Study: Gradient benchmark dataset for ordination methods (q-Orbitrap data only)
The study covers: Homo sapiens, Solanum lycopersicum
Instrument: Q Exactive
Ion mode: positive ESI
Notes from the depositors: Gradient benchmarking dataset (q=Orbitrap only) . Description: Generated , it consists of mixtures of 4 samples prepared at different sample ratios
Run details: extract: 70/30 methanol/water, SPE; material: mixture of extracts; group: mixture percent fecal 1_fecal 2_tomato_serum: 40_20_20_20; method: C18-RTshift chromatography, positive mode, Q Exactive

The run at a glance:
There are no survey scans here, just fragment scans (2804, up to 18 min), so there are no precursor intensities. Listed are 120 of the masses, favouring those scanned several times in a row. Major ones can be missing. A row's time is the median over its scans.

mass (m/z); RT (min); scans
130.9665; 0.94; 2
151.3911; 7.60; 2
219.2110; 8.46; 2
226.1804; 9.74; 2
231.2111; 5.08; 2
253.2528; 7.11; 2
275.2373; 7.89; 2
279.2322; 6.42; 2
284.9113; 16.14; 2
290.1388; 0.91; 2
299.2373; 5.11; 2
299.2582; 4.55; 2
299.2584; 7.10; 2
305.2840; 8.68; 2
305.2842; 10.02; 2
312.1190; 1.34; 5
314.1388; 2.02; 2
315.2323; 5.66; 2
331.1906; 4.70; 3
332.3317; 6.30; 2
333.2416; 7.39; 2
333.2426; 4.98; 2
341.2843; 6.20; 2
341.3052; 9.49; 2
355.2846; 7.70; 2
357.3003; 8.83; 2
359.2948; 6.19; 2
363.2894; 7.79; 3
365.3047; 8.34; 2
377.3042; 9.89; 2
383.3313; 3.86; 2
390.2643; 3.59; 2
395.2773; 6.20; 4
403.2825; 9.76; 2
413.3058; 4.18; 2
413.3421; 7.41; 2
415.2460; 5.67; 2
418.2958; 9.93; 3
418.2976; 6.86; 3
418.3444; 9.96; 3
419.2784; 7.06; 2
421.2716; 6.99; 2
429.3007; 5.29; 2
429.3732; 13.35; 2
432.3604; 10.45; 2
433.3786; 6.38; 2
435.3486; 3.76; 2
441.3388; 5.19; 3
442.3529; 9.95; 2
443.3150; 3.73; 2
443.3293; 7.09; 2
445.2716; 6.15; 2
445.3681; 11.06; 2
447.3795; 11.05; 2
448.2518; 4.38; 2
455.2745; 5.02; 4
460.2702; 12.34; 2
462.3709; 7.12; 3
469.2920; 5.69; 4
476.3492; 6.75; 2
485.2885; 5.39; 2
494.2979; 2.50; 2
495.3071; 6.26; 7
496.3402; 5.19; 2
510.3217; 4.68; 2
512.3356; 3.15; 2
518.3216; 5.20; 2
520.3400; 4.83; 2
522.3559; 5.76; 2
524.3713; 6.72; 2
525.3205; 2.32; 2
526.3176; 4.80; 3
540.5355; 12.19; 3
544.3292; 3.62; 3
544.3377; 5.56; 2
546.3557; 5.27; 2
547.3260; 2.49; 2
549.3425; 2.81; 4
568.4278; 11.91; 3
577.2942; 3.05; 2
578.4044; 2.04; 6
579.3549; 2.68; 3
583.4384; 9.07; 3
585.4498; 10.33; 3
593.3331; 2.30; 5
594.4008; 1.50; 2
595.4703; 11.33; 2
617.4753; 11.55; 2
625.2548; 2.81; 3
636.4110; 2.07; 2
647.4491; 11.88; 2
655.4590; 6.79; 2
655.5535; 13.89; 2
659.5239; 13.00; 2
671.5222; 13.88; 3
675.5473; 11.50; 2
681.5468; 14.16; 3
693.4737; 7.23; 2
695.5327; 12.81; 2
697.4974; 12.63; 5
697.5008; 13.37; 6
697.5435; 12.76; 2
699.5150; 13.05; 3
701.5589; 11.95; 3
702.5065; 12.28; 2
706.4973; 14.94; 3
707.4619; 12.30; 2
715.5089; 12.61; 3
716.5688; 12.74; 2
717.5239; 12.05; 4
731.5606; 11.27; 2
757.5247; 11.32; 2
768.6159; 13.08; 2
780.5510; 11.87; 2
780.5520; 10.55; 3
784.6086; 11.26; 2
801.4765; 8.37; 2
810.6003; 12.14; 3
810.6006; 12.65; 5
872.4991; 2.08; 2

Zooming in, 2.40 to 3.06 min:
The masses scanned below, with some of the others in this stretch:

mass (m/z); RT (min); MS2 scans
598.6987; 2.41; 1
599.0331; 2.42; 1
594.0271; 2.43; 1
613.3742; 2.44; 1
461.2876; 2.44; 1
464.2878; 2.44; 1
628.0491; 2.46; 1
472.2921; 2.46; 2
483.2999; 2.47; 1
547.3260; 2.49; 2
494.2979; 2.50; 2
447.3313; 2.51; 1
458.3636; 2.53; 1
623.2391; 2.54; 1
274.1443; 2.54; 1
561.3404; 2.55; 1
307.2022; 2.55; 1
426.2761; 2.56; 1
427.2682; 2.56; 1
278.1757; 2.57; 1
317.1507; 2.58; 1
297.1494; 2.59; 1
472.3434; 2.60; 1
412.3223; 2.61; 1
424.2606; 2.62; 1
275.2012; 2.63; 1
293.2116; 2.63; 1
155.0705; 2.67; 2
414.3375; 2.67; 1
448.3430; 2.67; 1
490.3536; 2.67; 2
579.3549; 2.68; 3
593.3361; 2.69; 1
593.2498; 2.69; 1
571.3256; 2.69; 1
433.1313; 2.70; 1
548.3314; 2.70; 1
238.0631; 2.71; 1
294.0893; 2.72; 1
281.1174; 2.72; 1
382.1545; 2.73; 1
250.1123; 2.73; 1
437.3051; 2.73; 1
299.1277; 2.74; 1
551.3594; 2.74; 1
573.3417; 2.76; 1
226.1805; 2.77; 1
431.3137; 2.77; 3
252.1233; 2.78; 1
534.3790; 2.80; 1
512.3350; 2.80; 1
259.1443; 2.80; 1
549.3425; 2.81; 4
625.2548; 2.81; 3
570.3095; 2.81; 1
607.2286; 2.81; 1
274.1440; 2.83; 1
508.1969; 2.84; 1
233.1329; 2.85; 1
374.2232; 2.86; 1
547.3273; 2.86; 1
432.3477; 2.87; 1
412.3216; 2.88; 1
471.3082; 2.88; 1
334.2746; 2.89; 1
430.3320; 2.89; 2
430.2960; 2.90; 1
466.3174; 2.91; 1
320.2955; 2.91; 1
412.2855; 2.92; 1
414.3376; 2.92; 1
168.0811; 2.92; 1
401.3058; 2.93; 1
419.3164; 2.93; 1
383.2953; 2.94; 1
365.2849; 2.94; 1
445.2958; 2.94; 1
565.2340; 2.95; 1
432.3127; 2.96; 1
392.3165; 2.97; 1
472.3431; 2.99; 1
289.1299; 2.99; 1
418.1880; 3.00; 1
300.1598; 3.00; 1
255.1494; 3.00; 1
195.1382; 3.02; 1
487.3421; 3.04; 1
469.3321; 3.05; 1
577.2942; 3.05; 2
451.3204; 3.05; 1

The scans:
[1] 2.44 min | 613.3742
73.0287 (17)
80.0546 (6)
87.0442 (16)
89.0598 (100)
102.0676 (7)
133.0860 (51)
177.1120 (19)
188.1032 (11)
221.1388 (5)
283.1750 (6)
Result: By mass alone: 89.0598 C4H9O2+, 87.0442 C4H7O2+, 73.0287 C3H5O2+.

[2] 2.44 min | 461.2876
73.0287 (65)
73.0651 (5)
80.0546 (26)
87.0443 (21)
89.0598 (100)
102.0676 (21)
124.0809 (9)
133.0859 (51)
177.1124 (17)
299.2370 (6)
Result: By mass alone: 89.0598 C4H9O2+, 87.0443 C4H7O2+, 73.0287 C3H5O2+. Ranked ion formulas (unconfirmed): C25H42NaO6+, score 0.16; C22H46KO7+, score 0.08.

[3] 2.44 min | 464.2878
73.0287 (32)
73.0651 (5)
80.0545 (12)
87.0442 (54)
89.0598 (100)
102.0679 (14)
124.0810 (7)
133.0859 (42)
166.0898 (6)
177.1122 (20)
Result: By mass alone: 89.0598 C4H9O2+, 87.0442 C4H7O2+, 73.0651 C4H9O+, 73.0287 C3H5O2+.

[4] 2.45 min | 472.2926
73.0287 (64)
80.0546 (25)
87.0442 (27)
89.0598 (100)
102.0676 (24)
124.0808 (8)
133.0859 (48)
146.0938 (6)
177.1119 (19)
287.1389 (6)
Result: By mass alone: 89.0598 C4H9O2+, 87.0442 C4H7O2+, 73.0287 C3H5O2+.

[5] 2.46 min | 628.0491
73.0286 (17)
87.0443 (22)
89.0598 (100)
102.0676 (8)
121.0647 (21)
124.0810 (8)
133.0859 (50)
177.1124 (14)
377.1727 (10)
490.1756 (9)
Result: By mass alone: 121.0647 C8H9O+, 89.0598 C4H9O2+, 87.0443 C4H7O2+, 73.0286 C3H5O2+.

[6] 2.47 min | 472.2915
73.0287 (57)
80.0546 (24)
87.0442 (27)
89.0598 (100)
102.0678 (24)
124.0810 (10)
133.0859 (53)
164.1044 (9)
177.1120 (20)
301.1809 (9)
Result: By mass alone: 89.0598 C4H9O2+, 87.0442 C4H7O2+, 73.0287 C3H5O2+. Ranked ion formulas (unconfirmed): C24H42NO8+, score 0.47.

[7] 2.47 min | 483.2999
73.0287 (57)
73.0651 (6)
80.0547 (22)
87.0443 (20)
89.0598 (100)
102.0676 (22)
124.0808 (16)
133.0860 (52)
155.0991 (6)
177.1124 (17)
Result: By mass alone: 89.0598 C4H9O2+, 87.0443 C4H7O2+, 73.0651 C4H9O+, 73.0287 C3H5O2+.

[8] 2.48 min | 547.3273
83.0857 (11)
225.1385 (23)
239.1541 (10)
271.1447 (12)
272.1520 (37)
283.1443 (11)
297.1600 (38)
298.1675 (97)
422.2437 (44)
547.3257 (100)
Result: Ion formula probably C32H43N4O4+. This scan alone may not settle the call.
Peaks: 83.0857: C6H11+ | 225.1385: C15H17N2+ | 239.1541: C16H19N2+ | 271.1447: C16H19N2O2+ | 272.1520: C16H20N2O2+• | 283.1443: C17H19N2O2+ | 297.1600: C18H21N2O2+ | 298.1675: C18H22N2O2+• | 422.2437: C25H32N3O3+ | 547.3257: precursor

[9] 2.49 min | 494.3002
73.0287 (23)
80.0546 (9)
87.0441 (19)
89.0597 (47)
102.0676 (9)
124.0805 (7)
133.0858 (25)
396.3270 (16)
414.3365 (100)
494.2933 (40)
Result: By mass alone: 89.0597 C4H9O2+, 87.0441 C4H7O2+, 73.0287 C3H5O2+.

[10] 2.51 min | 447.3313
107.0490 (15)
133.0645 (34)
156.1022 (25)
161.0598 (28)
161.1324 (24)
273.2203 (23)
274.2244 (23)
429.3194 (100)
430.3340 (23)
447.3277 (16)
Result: Ion formula probably C27H44NO4+. The selected precursor is its M+1 isotope peak.

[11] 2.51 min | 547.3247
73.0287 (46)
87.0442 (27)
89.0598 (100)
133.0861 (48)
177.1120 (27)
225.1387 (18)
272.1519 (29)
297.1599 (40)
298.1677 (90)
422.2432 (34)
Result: By mass alone: 89.0598 C4H9O2+, 87.0442 C4H7O2+, 73.0287 C3H5O2+.

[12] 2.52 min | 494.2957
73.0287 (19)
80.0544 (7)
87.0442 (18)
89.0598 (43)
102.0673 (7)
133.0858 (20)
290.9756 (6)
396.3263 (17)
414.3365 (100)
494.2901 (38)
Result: Ion C27H44NO5S+, likely [M+H]+ of C27H43NO5S; structure open.
Peaks: 73.0287: C3H5O2+ | 87.0442: C4H7O2+ | 396.3263: C27H42NO+ (H2O4S lost) | 414.3365: C27H44NO2+ (SO3 lost) | 494.2901: precursor

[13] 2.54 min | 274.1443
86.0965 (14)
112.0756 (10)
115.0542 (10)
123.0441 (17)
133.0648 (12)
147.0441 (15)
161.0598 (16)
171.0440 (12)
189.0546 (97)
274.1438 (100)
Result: Tentatively O=C(C=CC=Cc1ccc(O)c(O)c1)N1CCCCC1 or a related isomer (C16H19NO3, [M+H]+).
Peaks: 86.0965: C5H12N+ | 112.0756: C6H10NO+ | 115.0542: C9H7+ | 123.0441: C7H7O2+ | 133.0648: C9H9O+ | 147.0441: C9H7O2+ | 161.0598: C10H9O2+ | 171.0440: C11H7O2+ | 189.0546: C11H9O3+ (C5H11N lost) | 274.1438: precursor
Ranked candidates for C16H19NO3 [M+H]+: O=C(C=CC=Cc1ccc(O)c(O)c1)N1CCCCC1 0.38 | O=C(C=CC=Cc1cccc(O)c1O)N1CCCCC1 (in silico) 0.03 | something else 0.59

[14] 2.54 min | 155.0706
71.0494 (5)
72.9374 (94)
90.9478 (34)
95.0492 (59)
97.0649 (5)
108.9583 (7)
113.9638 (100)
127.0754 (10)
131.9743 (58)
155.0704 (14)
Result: Ion formula C8H11O3+; adduct and structure open. Some main peaks are unassigned, so the spectrum may be mixed.

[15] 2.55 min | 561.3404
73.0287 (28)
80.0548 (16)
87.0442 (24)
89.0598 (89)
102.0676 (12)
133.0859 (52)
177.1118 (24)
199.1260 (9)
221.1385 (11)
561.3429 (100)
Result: By mass alone: 89.0598 C4H9O2+, 87.0442 C4H7O2+, 73.0287 C3H5O2+.

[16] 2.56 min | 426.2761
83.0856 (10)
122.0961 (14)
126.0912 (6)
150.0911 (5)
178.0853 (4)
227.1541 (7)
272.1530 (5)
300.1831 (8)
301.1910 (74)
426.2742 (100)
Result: Ion formula probably C25H36N3O3+.
Peaks: 83.0856: C6H11+ | 122.0961: C8H12N+ | 126.0912: C7H12NO+ | 150.0911: C9H12NO+ | 227.1541: C15H19N2+ | 300.1831: C18H24N2O2+• | 301.1910: C18H25N2O2+ | 426.2742: precursor

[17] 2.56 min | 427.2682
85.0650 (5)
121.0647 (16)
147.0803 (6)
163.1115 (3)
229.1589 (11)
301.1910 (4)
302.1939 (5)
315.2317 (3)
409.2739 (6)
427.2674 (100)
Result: By mass alone: 163.1115 C11H15O+, 121.0647 C8H9O+, 85.0650 C5H9O+. Ranked ion formulas (unconfirmed): C23H39O7+, score 0.09.

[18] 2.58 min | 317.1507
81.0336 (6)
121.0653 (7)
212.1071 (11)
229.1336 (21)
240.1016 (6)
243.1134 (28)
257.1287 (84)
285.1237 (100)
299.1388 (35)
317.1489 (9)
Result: Ion C17H21N2O4+, likely [M+H]+ of C17H20N2O4; structure open.
Peaks: 81.0336: C5H5O+ | 121.0653: C8H9O+ | 212.1071: C14H14NO+ | 229.1336: C14H17N2O+ (C3H4O3 lost) | 240.1016: C15H14NO2+ (C2H7NO2 lost) | 243.1134: C14H15N2O2+ (C3H6O2 lost) | 257.1287: C15H17N2O2+ (C2H4O2 lost) | 285.1237: C16H17N2O3+ (CH4O lost) | 299.1388: C17H19N2O3+ (H2O lost) | 317.1489: precursor

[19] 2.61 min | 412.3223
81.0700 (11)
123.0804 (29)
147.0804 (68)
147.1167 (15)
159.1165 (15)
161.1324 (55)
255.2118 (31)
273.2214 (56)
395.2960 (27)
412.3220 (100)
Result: Ion formula probably C27H42NO2+.
Peaks: 81.0700: C6H9+ | 123.0804: C8H11O+ | 147.0804: C10H11O+ | 147.1167: C11H15+ | 159.1165: C12H15+ | 161.1324: C12H17+ | 255.2118: C19H27+ | 273.2214: C19H29O+ | 412.3220: precursor

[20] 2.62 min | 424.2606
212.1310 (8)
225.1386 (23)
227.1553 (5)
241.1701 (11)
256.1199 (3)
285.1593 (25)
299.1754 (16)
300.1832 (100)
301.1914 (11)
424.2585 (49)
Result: Ion formula probably C25H34N3O3+. May be an in-source fragment.
Peaks: 225.1386: C15H17N2+ | 227.1553: C15H19N2+ | 241.1701: C16H21N2+ | 285.1593: C17H21N2O2+ | 299.1754: C18H23N2O2+ | 300.1832: C18H24N2O2+• | 301.1914: C18H25N2O2+ | 424.2585: precursor

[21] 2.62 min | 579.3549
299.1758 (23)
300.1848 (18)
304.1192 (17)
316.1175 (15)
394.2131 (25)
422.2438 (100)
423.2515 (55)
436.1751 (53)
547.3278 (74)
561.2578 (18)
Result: Ion C33H47N4O5+, likely [M+H]+ of C33H46N4O5; structure open. Class: Tetrapyrroles and derivatives. This scan alone may not settle the call.
Peaks: 299.1758: C18H23N2O2+ | 316.1175: C17H18NO5+ | 394.2131: C23H28N3O3+ | 422.2438: C25H32N3O3+ | 423.2515: C25H33N3O3+• | 547.3278: C32H43N4O4+ (CH4O lost)

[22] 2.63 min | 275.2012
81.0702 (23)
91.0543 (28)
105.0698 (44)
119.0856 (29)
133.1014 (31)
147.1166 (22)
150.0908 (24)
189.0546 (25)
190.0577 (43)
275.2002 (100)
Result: By mass alone: 147.1166 C11H15+, 119.0856 C9H11+, 105.0698 C8H9+, 91.0543 C7H7+, 81.0702 C6H9+.

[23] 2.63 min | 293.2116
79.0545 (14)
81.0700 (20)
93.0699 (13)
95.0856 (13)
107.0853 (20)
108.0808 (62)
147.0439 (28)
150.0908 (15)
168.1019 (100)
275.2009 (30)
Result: Ion formula C18H29O3+; adduct and structure open.

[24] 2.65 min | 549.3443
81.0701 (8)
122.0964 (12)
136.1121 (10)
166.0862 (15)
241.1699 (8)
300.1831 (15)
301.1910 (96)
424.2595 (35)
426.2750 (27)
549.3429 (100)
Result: Ion C32H45N4O4+, likely [M+H]+ of C32H44N4O4; structure open. Class: Tetrapyrroles and derivatives.
Peaks: 81.0701: C6H9+ | 122.0964: C8H12N+ | 136.1121: C9H14N+ | 166.0862: C9H12NO2+ | 241.1699: C16H21N2+ | 300.1831: C18H24N2O2+• | 301.1910: C18H25N2O2+ | 424.2595: C25H34N3O3+ | 426.2750: C25H36N3O3+ | 549.3429: precursor

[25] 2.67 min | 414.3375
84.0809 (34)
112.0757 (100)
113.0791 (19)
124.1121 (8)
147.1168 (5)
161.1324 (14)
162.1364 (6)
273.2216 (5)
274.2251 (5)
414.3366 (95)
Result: Ion C27H44NO2+, likely [M+H]+ of C27H43NO2; structure open.
Peaks: 84.0809: C5H10N+ | 112.0757: C6H10NO+ | 124.1121: C8H14N+ | 147.1168: C11H15+ | 161.1324: C12H17+ | 273.2216: C19H29O+ | 414.3366: precursor
Ranked candidates for C27H43NO2 [M+H]+: CC1C=CC2(NC1)OC1CC3C4CCC5CC(O)CCC5(C)C4CCC3(C)C1C2C (in silico) 0.11 | CC1CNC2=C(C1)OC1CC3C4CCC5CC(O)CCC5(C)C4CCC3(C)C1C2C 0.06 | CC1CN=C(C(C)C2CCC3C4CCC5CC(O)CCC5(C)C4CCC23C)C(=O)C1 0.05 | something else 0.78

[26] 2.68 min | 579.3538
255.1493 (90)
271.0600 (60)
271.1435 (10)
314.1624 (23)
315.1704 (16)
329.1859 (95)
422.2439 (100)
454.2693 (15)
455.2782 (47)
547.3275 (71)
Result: Ion C33H47N4O5+, likely [M+H]+ of C33H46N4O5; structure open. Class: Tetrapyrroles and derivatives.
Peaks: 255.1493: C16H19N2O+ | 271.0600: C15H11O5+ | 271.1435: C16H19N2O2+ | 314.1624: C18H22N2O3+• | 315.1704: C18H23N2O3+ | 329.1859: C19H25N2O3+ | 422.2439: C25H32N3O3+ | 454.2693: C26H36N3O4+ | 547.3275: C32H43N4O4+ (CH4O lost)

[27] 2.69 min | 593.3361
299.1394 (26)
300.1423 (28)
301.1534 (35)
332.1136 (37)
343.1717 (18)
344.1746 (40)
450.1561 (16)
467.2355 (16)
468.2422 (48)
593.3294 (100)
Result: No annotation.

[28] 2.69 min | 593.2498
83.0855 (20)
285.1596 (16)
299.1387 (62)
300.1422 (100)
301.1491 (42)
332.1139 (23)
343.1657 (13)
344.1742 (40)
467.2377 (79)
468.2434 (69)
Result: By mass alone: 83.0855 C6H11+.

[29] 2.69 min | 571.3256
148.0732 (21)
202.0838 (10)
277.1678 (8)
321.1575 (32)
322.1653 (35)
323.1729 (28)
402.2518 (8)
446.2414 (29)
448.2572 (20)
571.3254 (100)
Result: Ion formula probably C32H44N4NaO4+.
Peaks: 148.0732: C7H11NNaO+ | 202.0838: C10H13NNaO2+ | 277.1678: C17H22N2Na+ | 321.1575: C18H22N2NaO2+ | 322.1653: C18H23N2NaO2+• | 323.1729: C18H24N2NaO2+ | 402.2518: C24H33N3NaO+ | 446.2414: C25H33N3NaO3+ | 448.2572: C25H35N3NaO3+ | 571.3254: precursor

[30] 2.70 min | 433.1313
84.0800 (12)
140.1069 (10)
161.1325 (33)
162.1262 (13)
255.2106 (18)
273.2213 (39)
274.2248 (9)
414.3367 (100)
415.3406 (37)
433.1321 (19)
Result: By mass alone: 161.1325 C12H17+, 140.1069 C8H14NO+.

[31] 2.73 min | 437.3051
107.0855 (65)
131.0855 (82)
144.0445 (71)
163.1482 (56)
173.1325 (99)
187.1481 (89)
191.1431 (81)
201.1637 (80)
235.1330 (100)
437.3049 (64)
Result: Ion formula C29H41O3+; adduct and structure open.
Peaks: 107.0855: C8H11+ | 131.0855: C10H11+ | 163.1482: C12H19+ | 173.1325: C13H17+ | 187.1481: C14H19+ | 191.1431: C13H19O+ | 201.1637: C15H21+ | 235.1330: C14H19O3+ | 437.3049: precursor

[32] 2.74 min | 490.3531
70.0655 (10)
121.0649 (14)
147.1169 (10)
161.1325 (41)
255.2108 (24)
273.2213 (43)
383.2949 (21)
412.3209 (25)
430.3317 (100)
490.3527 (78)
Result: Ion formula C29H48NO5+; adduct and structure open.
Peaks: 70.0655: C4H8N+ | 121.0649: C8H9O+ | 147.1169: C11H15+ | 161.1325: C12H17+ | 255.2108: C19H27+ | 273.2213: C19H29O+ | 383.2949: C26H39O2+ | 412.3209: C27H42NO2+ (C2H6O3 lost) | 430.3317: C27H44NO3+ (C2H4O2 lost) | 490.3527: precursor

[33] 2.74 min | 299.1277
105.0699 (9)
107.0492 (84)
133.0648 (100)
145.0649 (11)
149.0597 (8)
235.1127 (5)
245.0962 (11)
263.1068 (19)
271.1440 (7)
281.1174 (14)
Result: Level 2: Enterolactone | C18H18O4 | [M+H]+ | O=C1OCC(Cc2cccc(O)c2)C1Cc1cccc(O)c1.
Peaks: 105.0699: C8H9+ | 107.0492: C7H7O+ (*Cc1cccc(O)c1) | 133.0648: C9H9O+ | 145.0649: C10H9O+ | 149.0597: C9H9O2+ | 235.1127: C17H15O+ (CH2O2 + H2O lost) | 245.0962: C18H13O+ (3 H2O lost) | 263.1068: C18H15O2+ (2 H2O lost) | 281.1174: C18H17O3+ (H2O lost)

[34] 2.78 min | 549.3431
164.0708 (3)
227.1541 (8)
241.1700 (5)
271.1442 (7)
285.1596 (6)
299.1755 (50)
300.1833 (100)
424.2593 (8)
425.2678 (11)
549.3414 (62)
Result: Ion formula probably C32H45N4O4+. This scan alone may not settle the call.
Peaks: 227.1541: C15H19N2+ | 241.1700: C16H21N2+ | 271.1442: C16H19N2O2+ | 285.1596: C17H21N2O2+ | 299.1755: C18H23N2O2+ | 300.1833: C18H24N2O2+• | 424.2593: C25H34N3O3+ | 549.3414: precursor

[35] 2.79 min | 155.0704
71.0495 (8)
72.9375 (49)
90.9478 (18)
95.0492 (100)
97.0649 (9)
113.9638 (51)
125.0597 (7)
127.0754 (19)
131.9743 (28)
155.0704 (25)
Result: Ion formula C8H11O3+; adduct and structure open. Some main peaks are unassigned, so the spectrum may be mixed.

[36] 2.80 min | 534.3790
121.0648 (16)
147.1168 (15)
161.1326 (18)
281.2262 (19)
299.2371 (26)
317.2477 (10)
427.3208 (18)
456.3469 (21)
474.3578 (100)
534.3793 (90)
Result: Precursor ion composition C31H52NO6+; no structure assigned.
Peaks: 121.0648: C8H9O+ | 147.1168: C11H15+ | 161.1326: C12H17+ | 281.2262: C21H29+ | 299.2371: C21H31O+ | 317.2477: C21H33O2+ | 427.3208: C28H43O3+ | 456.3469: C29H46NO3+ (C2H6O3 lost) | 474.3578: C29H48NO4+ (C2H4O2 lost) | 534.3793: precursor

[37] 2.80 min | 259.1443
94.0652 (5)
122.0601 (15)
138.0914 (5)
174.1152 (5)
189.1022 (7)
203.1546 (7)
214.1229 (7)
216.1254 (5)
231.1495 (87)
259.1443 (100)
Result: Ion formula C15H19N2O2+; adduct and structure open.
Peaks: 94.0652: C6H8N+ | 122.0601: C7H8NO+ | 138.0914: C8H12NO+ | 189.1022: C11H13N2O+ (C4H6O lost) | 203.1546: C13H19N2+ (C2O2 lost) | 214.1229: C14H16NO+ (CH3NO lost) | 231.1495: C14H19N2O+ (CO lost) | 259.1443: precursor

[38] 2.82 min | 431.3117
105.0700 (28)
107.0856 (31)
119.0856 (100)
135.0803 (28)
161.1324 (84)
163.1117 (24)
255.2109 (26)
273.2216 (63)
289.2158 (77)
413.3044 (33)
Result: Ion formula probably C22H43N2O6+. This spectrum alone may not be enough to confirm it.
Peaks: 105.0700: C8H9+ | 107.0856: C8H11+ | 119.0856: C9H11+ | 135.0803: C9H11O+ | 161.1324: C12H17+ | 163.1117: C11H15O+ | 255.2109: C19H27+ | 273.2216: C19H29O+ | 289.2158: C19H29O2+

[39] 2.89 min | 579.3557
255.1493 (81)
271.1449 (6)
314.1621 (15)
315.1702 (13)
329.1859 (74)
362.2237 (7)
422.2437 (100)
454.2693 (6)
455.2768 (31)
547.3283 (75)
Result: Ion C33H47N4O5+, likely [M+H]+ of C33H46N4O5; structure open. Class: Tetrapyrroles and derivatives.
Peaks: 255.1493: C16H19N2O+ | 271.1449: C16H19N2O2+ | 314.1621: C18H22N2O3+• | 315.1702: C18H23N2O3+ | 329.1859: C19H25N2O3+ | 362.2237: C23H28N3O+ | 422.2437: C25H32N3O3+ | 454.2693: C26H36N3O4+ | 455.2768: C26H37N3O4+• | 547.3283: C32H43N4O4+ (CH4O lost)

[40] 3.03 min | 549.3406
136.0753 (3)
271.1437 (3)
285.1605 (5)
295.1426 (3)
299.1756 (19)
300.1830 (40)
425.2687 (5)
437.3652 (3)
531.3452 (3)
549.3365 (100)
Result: By mass alone: 136.0753 C8H10NO+.

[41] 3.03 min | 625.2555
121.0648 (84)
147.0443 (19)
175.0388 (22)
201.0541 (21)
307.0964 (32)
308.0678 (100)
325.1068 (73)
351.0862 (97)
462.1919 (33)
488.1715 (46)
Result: Likely Grossamide or its isomer, COc1cc(C2Oc3c(OC)cc(C=CC(=O)NCCc4ccc(O)cc4)cc3C2C(=O)NCCc2ccc(O)cc2)ccc1O or a close isomer (C36H36N2O8, [M+H]+). Class: 2-arylbenzofuran flavonoids.
Peaks: 121.0648: C8H9O+ | 147.0443: C9H7O2+ | 175.0388: C10H7O3+ | 201.0541: C12H9O3+ | 307.0964: C19H15O4+ | 308.0678: C18H12O5+• | 325.1068: C19H17O5+ | 351.0862: C20H15O6+ | 462.1919: C27H28NO6+ | 488.1715: C28H26NO7+
Ranked candidates for C36H36N2O8 [M+H]+: Grossamide or its isomer, COc1cc(C2Oc3c(OC)cc(C=CC(=O)NCCc4ccc(O)cc4)cc3C2C(=O)NCCc2ccc(O)cc2)ccc1O 0.22 | COc1cc(C=C(C(=O)NCCc2ccc(O)cc2)C(=Cc2ccc(O)c(OC)c2)C(=O)NCCc2ccc(O)cc2)ccc1O 0.05 | COc1cc(O)cc(C2Oc3c(OC)cc(C=CC(=O)NCCc4ccc(O)cc4)cc3C2C(=O)NCCc2ccc(O)cc2)c1 0.03 | something else 0.70

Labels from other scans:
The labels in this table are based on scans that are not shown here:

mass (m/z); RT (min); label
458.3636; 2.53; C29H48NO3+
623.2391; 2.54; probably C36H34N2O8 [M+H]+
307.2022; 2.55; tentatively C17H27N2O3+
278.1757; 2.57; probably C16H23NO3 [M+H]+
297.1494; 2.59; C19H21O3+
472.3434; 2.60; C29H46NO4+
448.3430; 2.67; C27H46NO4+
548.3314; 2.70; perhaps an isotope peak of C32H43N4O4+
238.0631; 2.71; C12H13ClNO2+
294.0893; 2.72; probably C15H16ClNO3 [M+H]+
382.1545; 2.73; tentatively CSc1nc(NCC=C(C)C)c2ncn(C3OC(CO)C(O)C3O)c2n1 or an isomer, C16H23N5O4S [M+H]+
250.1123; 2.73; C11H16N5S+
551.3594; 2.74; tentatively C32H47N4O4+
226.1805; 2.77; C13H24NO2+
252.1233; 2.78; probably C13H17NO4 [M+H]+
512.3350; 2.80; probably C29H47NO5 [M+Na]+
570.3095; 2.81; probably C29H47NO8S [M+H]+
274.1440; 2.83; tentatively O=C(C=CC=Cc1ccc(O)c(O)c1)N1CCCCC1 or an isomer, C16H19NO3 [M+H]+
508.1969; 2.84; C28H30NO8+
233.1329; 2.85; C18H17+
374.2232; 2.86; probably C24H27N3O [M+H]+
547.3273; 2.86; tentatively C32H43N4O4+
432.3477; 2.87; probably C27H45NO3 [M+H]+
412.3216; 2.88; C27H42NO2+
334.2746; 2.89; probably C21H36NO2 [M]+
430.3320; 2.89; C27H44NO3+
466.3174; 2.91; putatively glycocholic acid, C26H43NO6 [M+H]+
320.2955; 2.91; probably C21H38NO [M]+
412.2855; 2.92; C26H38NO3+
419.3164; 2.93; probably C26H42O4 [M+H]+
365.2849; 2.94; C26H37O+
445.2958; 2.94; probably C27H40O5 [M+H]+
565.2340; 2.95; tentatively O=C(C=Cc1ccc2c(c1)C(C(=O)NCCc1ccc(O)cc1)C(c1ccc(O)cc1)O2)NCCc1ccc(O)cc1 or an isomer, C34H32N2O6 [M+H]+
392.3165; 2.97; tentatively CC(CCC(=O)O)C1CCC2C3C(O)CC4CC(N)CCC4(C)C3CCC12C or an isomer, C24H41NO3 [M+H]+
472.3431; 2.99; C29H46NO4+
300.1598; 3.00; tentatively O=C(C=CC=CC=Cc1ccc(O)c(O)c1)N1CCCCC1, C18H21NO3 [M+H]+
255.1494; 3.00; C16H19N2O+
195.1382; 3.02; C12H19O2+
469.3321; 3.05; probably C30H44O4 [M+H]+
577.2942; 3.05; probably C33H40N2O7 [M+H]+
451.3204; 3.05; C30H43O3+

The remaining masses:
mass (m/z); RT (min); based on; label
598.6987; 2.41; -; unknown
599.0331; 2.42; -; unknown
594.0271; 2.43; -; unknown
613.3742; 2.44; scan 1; unknown
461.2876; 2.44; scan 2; unknown
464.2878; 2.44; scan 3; unknown
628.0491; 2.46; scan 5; unknown
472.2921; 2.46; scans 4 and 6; unknown
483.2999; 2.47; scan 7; unknown
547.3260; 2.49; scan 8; tentatively C32H43N4O4+
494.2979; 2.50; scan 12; probably C27H43NO5S [M+H]+
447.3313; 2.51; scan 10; perhaps an isotope peak of C27H44NO4+
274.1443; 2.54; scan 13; tentatively O=C(C=CC=Cc1ccc(O)c(O)c1)N1CCCCC1 or an isomer, C16H19NO3 [M+H]+
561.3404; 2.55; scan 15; unknown
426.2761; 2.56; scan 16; tentatively C25H36N3O3+
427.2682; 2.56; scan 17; unknown
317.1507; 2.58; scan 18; probably C17H20N2O4 [M+H]+
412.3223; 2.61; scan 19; tentatively C27H42NO2+
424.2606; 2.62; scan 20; tentatively C25H34N3O3+
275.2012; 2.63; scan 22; unknown
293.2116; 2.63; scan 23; probably C18H29O3+
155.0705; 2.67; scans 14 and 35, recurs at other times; probably C8H11O3+ (the spectrum may be mixed) (perhaps background, or a peak's tail)
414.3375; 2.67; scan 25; probably C27H43NO2 [M+H]+
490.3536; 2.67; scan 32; C29H48NO5+
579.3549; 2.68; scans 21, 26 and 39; probably C33H46N4O5 [M+H]+
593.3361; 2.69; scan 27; unknown
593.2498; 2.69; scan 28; unknown
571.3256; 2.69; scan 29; tentatively C32H44N4NaO4+
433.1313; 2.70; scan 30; unknown
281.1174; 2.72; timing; probably [M+H-H2O]+ of the molecule that gives 299.1277 (putatively Enterolactone)
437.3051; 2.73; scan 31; C29H41O3+
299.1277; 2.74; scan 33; putatively Enterolactone, C18H18O4 [M+H]+
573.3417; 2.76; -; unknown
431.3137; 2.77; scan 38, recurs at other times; tentatively C22H43N2O6+ (perhaps background, or a peak's tail)
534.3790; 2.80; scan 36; C31H52NO6+
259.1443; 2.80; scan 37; C15H19N2O2+
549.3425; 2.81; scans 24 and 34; probably C32H44N4O4 [M+H]+
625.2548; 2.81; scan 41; likely Grossamide or its isomer, C36H36N2O8 [M+H]+
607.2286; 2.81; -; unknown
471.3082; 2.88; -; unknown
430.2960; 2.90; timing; probably [M+H-2H2O]+ of the molecule that gives 466.3174 (putatively glycocholic acid)
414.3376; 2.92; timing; probably [M+H-H2O]+ of the molecule that gives 432.3477 (C27H45NO3)
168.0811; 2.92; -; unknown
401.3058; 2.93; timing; probably [M+H-H2O]+ of the molecule that gives 419.3164 (C26H42O4)
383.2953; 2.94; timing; probably [M+H-2H2O]+ of the molecule that gives 419.3164 (C26H42O4)
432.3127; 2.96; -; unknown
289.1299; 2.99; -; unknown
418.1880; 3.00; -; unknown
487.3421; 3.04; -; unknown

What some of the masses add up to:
- At 2.74 min, 2 masses probably come from one molecule, putatively Enterolactone (C18H18O4): 299.1277 [M+H]+ and 281.1174 [M+H-H2O]+.
- At 2.87 min, 2 masses probably come from one molecule, C27H45NO3: 432.3477 [M+H]+ and 414.3376 [M+H-H2O]+.
- At 2.91 min, 2 masses probably come from one molecule, putatively glycocholic acid (C26H43NO6): 466.3174 [M+H]+ and 430.2960 [M+H-2H2O]+.
- At 2.93 min, 3 masses probably come from one molecule, C26H42O4: 419.3164 [M+H]+, 401.3058 [M+H-H2O]+ and 383.2953 [M+H-2H2O]+.